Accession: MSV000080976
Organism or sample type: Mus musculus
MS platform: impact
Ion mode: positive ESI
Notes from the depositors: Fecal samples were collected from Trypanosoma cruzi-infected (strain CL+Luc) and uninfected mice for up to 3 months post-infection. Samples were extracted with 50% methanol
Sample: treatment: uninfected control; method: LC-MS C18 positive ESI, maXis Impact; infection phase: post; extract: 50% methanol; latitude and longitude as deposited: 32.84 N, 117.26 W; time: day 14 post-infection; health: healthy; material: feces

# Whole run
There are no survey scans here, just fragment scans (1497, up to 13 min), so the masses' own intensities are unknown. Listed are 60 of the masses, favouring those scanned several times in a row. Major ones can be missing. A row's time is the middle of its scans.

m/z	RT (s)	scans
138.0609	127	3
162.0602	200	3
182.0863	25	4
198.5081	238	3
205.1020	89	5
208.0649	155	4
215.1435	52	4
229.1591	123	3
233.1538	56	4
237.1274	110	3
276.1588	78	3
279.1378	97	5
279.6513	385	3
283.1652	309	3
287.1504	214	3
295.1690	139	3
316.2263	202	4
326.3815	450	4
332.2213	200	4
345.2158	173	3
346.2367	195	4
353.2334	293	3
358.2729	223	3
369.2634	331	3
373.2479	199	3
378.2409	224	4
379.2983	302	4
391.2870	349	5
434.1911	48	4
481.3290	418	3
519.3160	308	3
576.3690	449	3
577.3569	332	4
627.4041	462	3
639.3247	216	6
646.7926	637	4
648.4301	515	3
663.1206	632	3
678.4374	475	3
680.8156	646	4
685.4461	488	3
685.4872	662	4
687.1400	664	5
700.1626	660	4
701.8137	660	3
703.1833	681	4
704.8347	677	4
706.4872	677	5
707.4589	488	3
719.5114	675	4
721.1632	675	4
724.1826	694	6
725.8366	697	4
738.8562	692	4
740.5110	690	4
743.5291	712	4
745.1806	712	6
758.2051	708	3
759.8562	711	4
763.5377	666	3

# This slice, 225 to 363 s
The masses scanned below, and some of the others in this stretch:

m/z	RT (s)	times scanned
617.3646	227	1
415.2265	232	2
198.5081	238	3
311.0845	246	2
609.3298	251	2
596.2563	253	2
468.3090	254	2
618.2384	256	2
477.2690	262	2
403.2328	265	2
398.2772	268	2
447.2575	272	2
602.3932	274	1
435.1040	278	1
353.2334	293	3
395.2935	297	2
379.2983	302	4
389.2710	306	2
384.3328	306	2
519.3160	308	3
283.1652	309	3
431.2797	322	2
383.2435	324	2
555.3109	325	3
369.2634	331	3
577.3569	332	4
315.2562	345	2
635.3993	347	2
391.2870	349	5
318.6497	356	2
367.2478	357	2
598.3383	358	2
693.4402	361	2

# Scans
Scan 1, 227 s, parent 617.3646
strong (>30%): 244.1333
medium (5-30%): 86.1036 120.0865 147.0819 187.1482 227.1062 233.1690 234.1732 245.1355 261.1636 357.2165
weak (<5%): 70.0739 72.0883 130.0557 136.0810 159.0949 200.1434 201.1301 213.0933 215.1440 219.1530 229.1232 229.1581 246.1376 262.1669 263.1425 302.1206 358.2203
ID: Assigned ions: 187.1482 C14H19+, 147.0819 C10H11O+. Ion C31H49N6O7+, likely [M+H]+ of C31H48N6O7; structure open. Class: Polypeptides.

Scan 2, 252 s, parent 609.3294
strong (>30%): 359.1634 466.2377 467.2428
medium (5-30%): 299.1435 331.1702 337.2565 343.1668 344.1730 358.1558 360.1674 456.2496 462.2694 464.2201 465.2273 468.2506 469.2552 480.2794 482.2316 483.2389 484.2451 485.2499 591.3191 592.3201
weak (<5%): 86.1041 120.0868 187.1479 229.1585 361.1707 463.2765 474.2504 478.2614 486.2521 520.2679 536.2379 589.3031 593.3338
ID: Ion C33H45N4O7+, likely [M+H]+ of C33H44N4O7; structure open. Class: Tetrapyrroles and derivatives.

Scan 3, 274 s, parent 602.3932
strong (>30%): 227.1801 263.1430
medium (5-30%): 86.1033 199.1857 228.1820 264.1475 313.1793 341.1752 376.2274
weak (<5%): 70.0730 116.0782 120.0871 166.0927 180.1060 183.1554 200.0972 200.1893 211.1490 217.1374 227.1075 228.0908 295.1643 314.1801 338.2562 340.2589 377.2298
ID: Fragment formulas: 376.2274 C20H30N3O4+, 227.1801 C17H23+. Ion C32H52N5O6+, likely [M+H]+ of C32H51N5O6; structure open. Class: Polypeptides.
Chance of each structure for C32H51N5O6 [M+H]+: CCC(C)C(N)C(=O)NC(C(=O)NC(C(=O)N1CCCC1C(=O)NC(Cc1ccccc1)C(=O)O)C(C)CC)C(C)CC (in silico) (0.11); none of these (0.89)

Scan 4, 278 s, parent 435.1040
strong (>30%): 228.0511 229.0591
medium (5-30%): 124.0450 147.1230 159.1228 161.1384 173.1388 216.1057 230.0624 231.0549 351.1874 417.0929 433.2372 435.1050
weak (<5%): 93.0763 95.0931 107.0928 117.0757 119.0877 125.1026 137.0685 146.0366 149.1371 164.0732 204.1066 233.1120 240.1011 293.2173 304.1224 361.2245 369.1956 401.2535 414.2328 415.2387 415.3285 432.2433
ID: Ion C16H16FN8O4S+; neutral C16H15FN8O4S, RDBE 13; structure open.

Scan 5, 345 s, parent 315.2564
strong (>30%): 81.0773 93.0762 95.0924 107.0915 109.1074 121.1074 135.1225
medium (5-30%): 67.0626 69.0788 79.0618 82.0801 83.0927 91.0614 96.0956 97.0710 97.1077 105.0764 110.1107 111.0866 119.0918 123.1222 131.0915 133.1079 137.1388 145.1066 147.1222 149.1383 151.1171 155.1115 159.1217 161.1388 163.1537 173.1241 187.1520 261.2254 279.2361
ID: Neutral losses: 2 H2O to 279.2361, 3 H2O to 261.2254. Ion C18H35O4+, likely [M+H]+ of C18H34O4; structure open. Some main peaks are unassigned, so the spectrum may be mixed.

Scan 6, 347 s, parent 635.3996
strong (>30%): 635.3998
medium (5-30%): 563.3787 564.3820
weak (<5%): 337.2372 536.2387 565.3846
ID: Ion C30H60NaO12+, likely [M+Na]+ of C30H60O12; structure open. Another ion of the same compound would help confirm this.

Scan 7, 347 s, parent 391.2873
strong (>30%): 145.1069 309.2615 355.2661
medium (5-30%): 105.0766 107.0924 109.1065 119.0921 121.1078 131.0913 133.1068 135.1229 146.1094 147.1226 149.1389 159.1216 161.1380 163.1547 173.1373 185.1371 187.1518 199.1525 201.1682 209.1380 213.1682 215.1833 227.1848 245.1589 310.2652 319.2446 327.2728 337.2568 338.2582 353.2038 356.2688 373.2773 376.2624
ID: Neutral losses: 2 H2O to 355.2661, 3 H2O to 337.2568. Ion formula C24H39O4+; adduct and structure open. This scan alone may not settle the call.

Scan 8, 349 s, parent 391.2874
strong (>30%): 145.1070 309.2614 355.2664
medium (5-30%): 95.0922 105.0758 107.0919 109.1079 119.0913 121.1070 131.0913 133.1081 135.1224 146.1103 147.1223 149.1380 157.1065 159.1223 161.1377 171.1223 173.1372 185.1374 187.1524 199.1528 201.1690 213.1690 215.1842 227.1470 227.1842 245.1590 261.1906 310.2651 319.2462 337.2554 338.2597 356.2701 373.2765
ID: Neutral losses: 2 H2O to 355.2664, 3 H2O to 337.2554. Ion formula C24H39O4+; adduct and structure open. This scan alone may not settle the call. Some main peaks are unassigned, so the spectrum may be mixed.

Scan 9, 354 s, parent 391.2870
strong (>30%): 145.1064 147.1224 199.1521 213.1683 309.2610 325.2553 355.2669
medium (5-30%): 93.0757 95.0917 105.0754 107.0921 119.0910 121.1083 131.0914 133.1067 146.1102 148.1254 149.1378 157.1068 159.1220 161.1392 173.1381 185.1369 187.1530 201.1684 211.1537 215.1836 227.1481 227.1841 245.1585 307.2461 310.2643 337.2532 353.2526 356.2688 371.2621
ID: Neutral losses: 2 H2O to 355.2669, 3 H2O to 337.2532. Ion formula C24H39O4+; adduct and structure open. Some main peaks are unassigned, so the spectrum may be mixed.

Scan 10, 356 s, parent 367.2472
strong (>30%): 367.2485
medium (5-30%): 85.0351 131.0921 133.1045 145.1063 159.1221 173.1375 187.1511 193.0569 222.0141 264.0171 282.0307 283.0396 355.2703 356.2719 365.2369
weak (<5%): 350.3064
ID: Best ion formula, uncertain: C21H35O5+. This scan alone may not settle the call.

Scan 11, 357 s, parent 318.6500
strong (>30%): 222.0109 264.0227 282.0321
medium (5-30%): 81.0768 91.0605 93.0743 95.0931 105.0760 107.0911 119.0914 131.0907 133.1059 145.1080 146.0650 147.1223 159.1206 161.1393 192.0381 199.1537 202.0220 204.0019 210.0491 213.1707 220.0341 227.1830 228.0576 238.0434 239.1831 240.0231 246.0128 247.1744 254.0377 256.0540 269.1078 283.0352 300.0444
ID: No annotation.

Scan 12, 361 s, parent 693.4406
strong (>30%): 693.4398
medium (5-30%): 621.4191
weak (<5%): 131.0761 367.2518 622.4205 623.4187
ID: Ion C33H66NaO13+, likely [M+Na]+ of C33H66O13; structure open. Another ion of the same compound would help confirm this.

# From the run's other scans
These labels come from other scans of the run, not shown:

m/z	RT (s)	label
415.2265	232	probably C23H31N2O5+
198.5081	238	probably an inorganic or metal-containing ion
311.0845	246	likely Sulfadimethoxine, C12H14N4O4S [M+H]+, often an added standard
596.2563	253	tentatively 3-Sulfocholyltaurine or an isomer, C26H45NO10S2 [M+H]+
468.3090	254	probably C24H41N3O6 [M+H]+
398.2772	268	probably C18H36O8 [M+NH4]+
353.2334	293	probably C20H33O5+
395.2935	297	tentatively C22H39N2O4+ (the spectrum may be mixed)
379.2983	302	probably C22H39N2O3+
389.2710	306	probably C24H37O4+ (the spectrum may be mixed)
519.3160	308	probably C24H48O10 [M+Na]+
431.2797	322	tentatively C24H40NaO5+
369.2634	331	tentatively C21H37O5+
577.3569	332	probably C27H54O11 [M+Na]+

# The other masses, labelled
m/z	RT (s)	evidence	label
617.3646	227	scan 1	probably C31H48N6O7 [M+H]+
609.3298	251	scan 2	probably C33H44N4O7 [M+H]+
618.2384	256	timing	probably [M+Na]+ of the molecule that gives 596.2563 (tentatively 3-Sulfocholyltaurine or an isomer)
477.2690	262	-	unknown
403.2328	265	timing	probably [M+Na]+ of the molecule that gives 398.2772 (C18H36O8)
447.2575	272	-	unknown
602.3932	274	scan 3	probably C32H51N5O6 [M+H]+
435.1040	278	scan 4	C16H16FN8O4S+
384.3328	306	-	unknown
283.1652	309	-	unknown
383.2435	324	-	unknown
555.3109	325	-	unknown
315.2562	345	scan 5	probably C18H34O4 [M+H]+ (the spectrum may be mixed)
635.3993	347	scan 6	probably C30H60O12 [M+Na]+
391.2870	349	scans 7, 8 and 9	probably C24H39O4+
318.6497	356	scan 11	unknown
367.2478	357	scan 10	tentatively C21H35O5+
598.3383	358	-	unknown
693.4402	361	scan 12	probably C33H66O13 [M+Na]+

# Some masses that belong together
- At 253 s, 2 masses probably come from one molecule, tentatively 3-Sulfocholyltaurine or an isomer (C26H45NO10S2): 596.2563 [M+H]+ and 618.2384 [M+Na]+.
- At 268 s, 2 masses probably come from one molecule, C18H36O8: 398.2772 [M+NH4]+ and 403.2328 [M+Na]+.